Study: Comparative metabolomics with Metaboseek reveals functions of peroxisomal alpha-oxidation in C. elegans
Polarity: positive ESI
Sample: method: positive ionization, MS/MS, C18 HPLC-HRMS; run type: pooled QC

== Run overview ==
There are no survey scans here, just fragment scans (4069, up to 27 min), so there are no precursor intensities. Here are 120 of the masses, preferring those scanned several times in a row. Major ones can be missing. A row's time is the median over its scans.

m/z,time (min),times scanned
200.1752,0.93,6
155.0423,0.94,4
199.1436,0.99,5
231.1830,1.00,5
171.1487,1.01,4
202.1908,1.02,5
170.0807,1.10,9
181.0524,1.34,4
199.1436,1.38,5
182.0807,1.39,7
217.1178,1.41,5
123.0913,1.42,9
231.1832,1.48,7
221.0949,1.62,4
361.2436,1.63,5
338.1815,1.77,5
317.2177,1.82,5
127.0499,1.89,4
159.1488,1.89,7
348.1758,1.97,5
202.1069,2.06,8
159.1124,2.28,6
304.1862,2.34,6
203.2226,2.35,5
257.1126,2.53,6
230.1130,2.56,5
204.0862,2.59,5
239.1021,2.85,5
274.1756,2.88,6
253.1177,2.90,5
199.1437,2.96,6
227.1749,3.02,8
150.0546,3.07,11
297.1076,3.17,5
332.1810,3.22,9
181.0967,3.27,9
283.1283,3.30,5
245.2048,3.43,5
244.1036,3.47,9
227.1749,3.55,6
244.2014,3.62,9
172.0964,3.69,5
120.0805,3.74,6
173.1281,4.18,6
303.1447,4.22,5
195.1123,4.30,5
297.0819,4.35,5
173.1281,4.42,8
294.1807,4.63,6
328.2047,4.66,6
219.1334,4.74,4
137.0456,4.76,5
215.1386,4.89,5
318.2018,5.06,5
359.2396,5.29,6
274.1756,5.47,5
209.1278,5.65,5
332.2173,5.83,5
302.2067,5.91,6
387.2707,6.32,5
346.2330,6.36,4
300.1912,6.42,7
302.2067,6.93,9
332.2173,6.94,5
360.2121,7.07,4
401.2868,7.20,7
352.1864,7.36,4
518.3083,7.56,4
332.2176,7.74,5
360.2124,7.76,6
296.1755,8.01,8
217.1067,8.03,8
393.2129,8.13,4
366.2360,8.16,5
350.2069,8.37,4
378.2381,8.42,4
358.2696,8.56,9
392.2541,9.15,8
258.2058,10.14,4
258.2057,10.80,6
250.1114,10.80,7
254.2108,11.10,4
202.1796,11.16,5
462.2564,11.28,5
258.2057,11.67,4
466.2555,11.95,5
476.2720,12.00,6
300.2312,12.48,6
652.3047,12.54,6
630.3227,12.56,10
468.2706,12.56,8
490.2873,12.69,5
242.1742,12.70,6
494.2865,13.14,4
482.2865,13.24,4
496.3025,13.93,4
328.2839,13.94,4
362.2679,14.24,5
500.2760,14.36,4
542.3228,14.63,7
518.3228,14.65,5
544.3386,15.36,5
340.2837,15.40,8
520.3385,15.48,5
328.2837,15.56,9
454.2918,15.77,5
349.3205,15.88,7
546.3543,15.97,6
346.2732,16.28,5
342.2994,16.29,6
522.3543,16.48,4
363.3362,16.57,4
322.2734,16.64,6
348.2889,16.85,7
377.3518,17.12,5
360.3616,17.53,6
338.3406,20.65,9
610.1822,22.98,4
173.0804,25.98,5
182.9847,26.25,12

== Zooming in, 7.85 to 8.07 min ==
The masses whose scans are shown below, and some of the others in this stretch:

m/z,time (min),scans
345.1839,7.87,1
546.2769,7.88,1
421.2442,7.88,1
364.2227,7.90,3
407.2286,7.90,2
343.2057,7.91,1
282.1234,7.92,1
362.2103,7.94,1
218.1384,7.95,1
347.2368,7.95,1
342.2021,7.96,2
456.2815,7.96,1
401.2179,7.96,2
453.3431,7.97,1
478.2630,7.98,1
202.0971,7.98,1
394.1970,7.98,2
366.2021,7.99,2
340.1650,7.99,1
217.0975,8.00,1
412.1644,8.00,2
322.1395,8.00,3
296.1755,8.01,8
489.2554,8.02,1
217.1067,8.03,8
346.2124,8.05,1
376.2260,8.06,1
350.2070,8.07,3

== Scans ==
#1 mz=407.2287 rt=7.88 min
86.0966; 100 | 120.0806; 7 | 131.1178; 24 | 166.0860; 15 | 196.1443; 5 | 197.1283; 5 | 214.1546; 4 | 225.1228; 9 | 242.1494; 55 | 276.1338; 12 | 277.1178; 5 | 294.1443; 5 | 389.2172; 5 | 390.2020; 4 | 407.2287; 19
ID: Tentatively Leu-Gln-Phe, CC(C)CC(N)C(=O)NC(CCC(N)=O)C(=O)NC(Cc1ccccc1)C(=O)O or a related isomer (C20H30N4O5, [M+H]+). Confidence 0.51. Likely class: Polypeptides.
Annotated peaks:
- 86.0966 = C5H12N+
- 120.0806 = C8H10N+
- 131.1178 = C6H15N2O+
- 166.0860 = C9H12NO2+
- 196.1443 = C10H18N3O+
- 197.1283 = C10H17N2O2+
- 214.1546 = C10H20N3O2+
- 225.1228 = C11H17N2O3+
- 242.1494 = C11H20N3O3+
- 276.1338 = C14H18N3O3+
- 277.1178 = C14H17N2O4+
- 294.1443 = C14H20N3O4+
- 389.2172 = C20H29N4O4+
- 390.2020 = C20H28N3O5+
- 407.2287 = precursor

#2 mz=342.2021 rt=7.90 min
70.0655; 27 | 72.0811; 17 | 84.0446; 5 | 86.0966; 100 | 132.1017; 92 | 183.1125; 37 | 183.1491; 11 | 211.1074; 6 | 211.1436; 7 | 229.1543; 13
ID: Likely formula C16H27N3O5 ([M+H]+, ion C16H28N3O5+). Confidence 0.81.
Annotated peaks:
- 70.0655 = C4H8N+
- 72.0811 = C4H10N+
- 84.0446 = C4H6NO+
- 86.0966 = C5H12N+
- 132.1017 = C6H14NO2+
- 183.1125 = C9H15N2O2+
- 183.1491 = C10H19N2O+
- 211.1074 = C10H15N2O3+
- 211.1436 = C11H19N2O2+
- 229.1543 = C11H21N2O3+
Ranked candidates for C16H27N3O5 [M+H]+:
- 9% CC(C)CC(NC(=O)C(NC(=O)C1CCC(=O)N1)C(C)C)C(=O)O (in silico)
- 4% CCC(C)C(NC(=O)C(NC(=O)C1CCC(=O)N1)C(C)C)C(=O)O (in silico)
- 87% other

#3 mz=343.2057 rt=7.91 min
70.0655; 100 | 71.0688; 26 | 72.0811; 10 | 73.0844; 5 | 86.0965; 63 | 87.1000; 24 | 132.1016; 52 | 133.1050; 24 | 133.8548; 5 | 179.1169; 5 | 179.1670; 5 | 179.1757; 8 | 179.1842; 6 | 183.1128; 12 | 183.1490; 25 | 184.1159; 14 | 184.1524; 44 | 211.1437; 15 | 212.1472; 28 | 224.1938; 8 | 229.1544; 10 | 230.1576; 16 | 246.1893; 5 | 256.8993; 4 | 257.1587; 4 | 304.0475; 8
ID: Ion formula probably C16H28N3O5+. The selected precursor is its M+1 isotope peak. Confidence 0.77.

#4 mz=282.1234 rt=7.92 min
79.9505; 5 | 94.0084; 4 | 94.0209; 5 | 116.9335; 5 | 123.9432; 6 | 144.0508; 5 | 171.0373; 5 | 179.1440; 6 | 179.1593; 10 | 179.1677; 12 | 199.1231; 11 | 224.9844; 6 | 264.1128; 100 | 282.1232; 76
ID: Losses from the precursor: H2O to 264.1128. Ranked ion formulas (unconfirmed): C16H16N3O2+ 0.85. Top candidate: [M+H]+ of C16H15N3O2. Under C16H16N3O2+: fragment formulas: 264.1128 C16H14N3O+, 199.1231 C13H15N2+.

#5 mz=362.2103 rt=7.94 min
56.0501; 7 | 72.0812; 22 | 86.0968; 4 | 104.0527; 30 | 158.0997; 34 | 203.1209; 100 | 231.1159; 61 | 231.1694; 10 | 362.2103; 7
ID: Likely formula C16H31N3O4S ([M+H]+, ion C16H32N3O4S+). Confidence 0.97.
Annotated peaks:
- 56.0501 = C3H6N+
- 72.0812 = C4H10N+
- 86.0968 = C5H12N+
- 104.0527 = C4H10NS+
- 158.0997 = C8H16NS+
- 203.1209 = C9H19N2OS+
- 231.1159 = C10H19N2O2S+
- 231.1694 = C11H23N2O3+
- 362.2103 = precursor

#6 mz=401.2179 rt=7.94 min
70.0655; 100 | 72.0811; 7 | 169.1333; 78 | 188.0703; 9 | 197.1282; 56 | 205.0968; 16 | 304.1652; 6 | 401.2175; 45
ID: Tentatively CC(C)C(NC(=O)C1CCCN1)C(=O)NC(Cc1c[nH]c2ccccc12)C(=O)O or a related isomer (C21H28N4O4, [M+H]+). Confidence 0.66. Likely class: Carboxylic acids and derivatives.
Annotated peaks:
- 70.0655 = C4H8N+
- 72.0811 = C4H10N+
- 169.1333 = C9H17N2O+
- 188.0703 = C11H10NO2+
- 197.1282 = C10H17N2O2+
- 205.0968 = C11H13N2O2+
- 304.1652 = C16H22N3O3+
- 401.2175 = precursor

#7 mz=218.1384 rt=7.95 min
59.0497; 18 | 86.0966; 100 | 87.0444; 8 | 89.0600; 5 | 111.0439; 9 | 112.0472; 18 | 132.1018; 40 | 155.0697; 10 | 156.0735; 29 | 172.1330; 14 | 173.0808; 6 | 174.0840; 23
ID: Ion formula C10H20NO4+; adduct and structure open. Confidence 1.00. Likely class: Carboxylic acids and derivatives.
Annotated peaks:
- 59.0497 = C3H7O+
- 86.0966 = C5H12N+
- 87.0444 = C4H7O2+
- 89.0600 = C4H9O2+
- 111.0439 = C6H7O2+
- 132.1018 = C6H14NO2+
- 155.0697 = C8H11O3+
- 172.1330 = C9H18NO2+
- 173.0808 = C8H13O4+

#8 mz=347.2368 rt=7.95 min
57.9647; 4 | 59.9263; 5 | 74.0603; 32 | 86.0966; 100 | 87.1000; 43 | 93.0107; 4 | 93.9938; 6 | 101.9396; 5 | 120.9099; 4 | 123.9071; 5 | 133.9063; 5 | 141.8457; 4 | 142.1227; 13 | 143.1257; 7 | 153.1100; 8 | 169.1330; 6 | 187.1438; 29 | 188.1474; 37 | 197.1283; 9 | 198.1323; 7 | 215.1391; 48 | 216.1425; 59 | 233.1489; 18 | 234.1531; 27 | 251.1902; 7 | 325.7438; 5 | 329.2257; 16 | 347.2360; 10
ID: Tentatively Thr-Leu-Ile, CCC(C)C(NC(=O)C(CC(C)C)NC(=O)C(N)C(C)O)C(=O)O or a related isomer (C16H31N3O5, [M+H]+). The selected precursor is its M+1 isotope peak. Confidence 0.51.

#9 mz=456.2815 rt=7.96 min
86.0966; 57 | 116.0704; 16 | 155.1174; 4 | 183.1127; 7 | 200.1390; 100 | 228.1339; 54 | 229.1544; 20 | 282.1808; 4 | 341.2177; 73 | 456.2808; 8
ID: Likely formula C21H37N5O6 ([M+H]+, ion C21H38N5O6+). Confidence 0.99.
Annotated peaks:
- 86.0966 = C5H12N+
- 116.0704 = C5H10NO2+
- 155.1174 = C8H15N2O+
- 183.1127 = C9H15N2O2+
- 200.1390 = C9H18N3O2+
- 228.1339 = C10H18N3O3+
- 229.1544 = C11H21N2O3+
- 282.1808 = C14H24N3O3+
- 341.2177 = C16H29N4O4+
- 456.2808 = precursor

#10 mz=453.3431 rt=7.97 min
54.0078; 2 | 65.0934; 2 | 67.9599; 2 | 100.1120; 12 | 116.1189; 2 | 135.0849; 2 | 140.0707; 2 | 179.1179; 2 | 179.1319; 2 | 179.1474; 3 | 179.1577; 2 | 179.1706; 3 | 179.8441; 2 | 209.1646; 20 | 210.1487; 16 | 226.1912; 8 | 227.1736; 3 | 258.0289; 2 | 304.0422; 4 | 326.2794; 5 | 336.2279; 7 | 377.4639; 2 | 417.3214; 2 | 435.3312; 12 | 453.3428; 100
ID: Ion formula C24H45N4O4+; adduct and structure open. Confidence 1.00. Likely class: Lactams.
Annotated peaks:
- 100.1120 = C6H14N+
- 116.1189 = C5H14N3+
- 140.0707 = C7H10NO2+
- 179.1179 = C10H15N2O+
- 209.1646 = C12H21N2O+
- 210.1487 = C12H20NO2+
- 226.1912 = C12H24N3O+
- 326.2794 = C18H36N3O2+
- 336.2279 = C18H30N3O3+
- 417.3214 = C24H41N4O2+
- 435.3312 = C24H43N4O3+
- 453.3428 = precursor

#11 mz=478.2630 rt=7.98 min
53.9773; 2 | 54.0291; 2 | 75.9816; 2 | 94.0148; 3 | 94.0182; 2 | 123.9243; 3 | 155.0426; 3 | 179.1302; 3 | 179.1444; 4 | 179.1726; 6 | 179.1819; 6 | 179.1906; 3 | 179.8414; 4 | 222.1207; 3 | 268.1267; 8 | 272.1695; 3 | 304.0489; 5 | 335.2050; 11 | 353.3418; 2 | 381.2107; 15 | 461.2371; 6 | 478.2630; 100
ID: Comes out with scan 9, and the two masses fit one molecule, C21H37N5O6, as [M+H]+ there and [M+Na]+ here. So this ion is probably C21H37N5NaO6+.
Annotated peaks:
- 155.0426 = C4H8N2NaO3+
- 179.1302 = C11H17NO+•
- 222.1207 = C9H17N3NaO2+
- 268.1267 = C10H19N3NaO4+
- 272.1695 = C9H23N5NaO3+
- 335.2050 = C15H28N4NaO3+
- 381.2107 = C16H30N4NaO5+
- 461.2371 = C21H34N4NaO6+
- 478.2630 = precursor

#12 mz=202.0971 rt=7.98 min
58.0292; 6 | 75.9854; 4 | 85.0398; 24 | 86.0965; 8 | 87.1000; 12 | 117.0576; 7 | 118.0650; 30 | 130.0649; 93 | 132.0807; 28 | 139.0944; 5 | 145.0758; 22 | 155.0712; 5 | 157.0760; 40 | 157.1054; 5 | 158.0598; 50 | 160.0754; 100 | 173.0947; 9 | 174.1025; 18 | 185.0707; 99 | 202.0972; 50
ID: Ion formula C11H12N3O+; adduct and structure open. Confidence 0.99.
Annotated peaks:
- 58.0292 = C2H4NO+
- 85.0398 = C3H5N2O+
- 118.0650 = C8H8N+
- 130.0649 = C9H8N+
- 132.0807 = C9H10N+
- 145.0758 = C9H9N2+
- 157.0760 = C10H9N2+
- 158.0598 = C10H8NO+
- 160.0754 = C10H10NO+
- 174.1025 = C10H12N3+
- 185.0707 = C11H9N2O+
- 202.0972 = precursor

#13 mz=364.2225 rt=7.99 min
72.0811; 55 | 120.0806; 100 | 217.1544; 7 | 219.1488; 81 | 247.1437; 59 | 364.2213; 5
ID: Tentatively Val-Phe-Val, CC(C)C(N)C(=O)NC(Cc1ccccc1)C(=O)NC(C(=O)O)C(C)C or a related isomer (C19H29N3O4, [M+H]+). Confidence 0.52.
Annotated peaks:
- 72.0811 = C4H10N+
- 120.0806 = C8H10N+
- 217.1544 = C10H21N2O3+
- 219.1488 = C13H19N2O+
- 247.1437 = C14H19N2O2+
- 364.2213 = precursor

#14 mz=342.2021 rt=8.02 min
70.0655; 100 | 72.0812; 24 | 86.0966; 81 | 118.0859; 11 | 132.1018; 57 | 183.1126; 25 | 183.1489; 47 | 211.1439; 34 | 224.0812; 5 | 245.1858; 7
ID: Likely formula C16H27N3O5 ([M+H]+, ion C16H28N3O5+). Confidence 0.96.
Annotated peaks:
- 70.0655 = C4H8N+
- 72.0812 = C4H10N+
- 86.0966 = C5H12N+
- 118.0859 = C5H12NO2+
- 132.1018 = C6H14NO2+
- 183.1126 = C9H15N2O2+
- 183.1489 = C10H19N2O+
- 211.1439 = C11H19N2O2+
- 245.1858 = C12H25N2O3+

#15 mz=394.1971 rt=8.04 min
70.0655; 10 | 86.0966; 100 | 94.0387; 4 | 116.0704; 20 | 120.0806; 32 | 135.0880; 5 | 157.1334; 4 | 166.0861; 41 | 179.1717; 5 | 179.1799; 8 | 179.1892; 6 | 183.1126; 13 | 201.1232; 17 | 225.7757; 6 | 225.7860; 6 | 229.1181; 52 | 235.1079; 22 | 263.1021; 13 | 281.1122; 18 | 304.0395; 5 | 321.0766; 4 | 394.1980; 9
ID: Likely formula C19H27N3O6 ([M+H]+, ion C19H28N3O6+). Confidence 0.96.
Annotated peaks:
- 70.0655 = C4H8N+
- 86.0966 = C5H12N+
- 116.0704 = C5H10NO2+
- 120.0806 = C8H10N+
- 157.1334 = C8H17N2O+
- 166.0861 = C9H12NO2+
- 179.1799 = C13H23+
- 183.1126 = C9H15N2O2+
- 201.1232 = C9H17N2O3+
- 229.1181 = C10H17N2O4+
- 235.1079 = C12H15N2O3+
- 263.1021 = C13H15N2O4+
- 281.1122 = C13H17N2O5+
- 394.1980 = precursor

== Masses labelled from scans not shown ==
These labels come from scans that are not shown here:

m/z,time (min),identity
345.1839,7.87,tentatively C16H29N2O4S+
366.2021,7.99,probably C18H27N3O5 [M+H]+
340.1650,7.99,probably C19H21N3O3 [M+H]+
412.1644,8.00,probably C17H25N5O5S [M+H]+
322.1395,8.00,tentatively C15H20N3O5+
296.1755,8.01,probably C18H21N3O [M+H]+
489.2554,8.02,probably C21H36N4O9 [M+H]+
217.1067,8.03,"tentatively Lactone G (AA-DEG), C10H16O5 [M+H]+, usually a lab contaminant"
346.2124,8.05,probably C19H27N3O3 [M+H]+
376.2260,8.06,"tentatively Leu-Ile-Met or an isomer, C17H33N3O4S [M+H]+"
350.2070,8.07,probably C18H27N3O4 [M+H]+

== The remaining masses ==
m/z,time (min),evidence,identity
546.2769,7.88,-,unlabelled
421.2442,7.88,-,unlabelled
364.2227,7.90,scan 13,"tentatively Val-Phe-Val or an isomer, C19H29N3O4 [M+H]+"
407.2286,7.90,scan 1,"tentatively Leu-Gln-Phe or an isomer, C20H30N4O5 [M+H]+"
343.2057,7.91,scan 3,perhaps an isotope peak of C16H28N3O5+
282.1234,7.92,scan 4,unlabelled
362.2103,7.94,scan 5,probably C16H31N3O4S [M+H]+
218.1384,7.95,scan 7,C10H20NO4+
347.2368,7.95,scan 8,perhaps an isotope peak of C16H32N3O5+
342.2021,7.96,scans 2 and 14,probably C16H27N3O5 [M+H]+
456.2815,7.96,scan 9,probably C21H37N5O6 [M+H]+
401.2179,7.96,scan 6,"tentatively CC(C)C(NC(=O)C1CCCN1)C(=O)NC(Cc1c[nH]c2ccccc12)C(=O)O or an isomer, C21H28N4O4 [M+H]+"
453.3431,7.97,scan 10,C24H45N4O4+
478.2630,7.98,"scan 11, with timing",probably [M+Na]+ of the molecule that gives 456.2815 (C21H37N5O6)
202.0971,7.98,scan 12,C11H12N3O+
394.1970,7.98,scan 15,probably C19H27N3O6 [M+H]+
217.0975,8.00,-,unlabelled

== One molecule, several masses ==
- At 7.96 min, 2 masses probably come from one molecule, C21H37N5O6: 456.2815 [M+H]+ and 478.2630 [M+Na]+.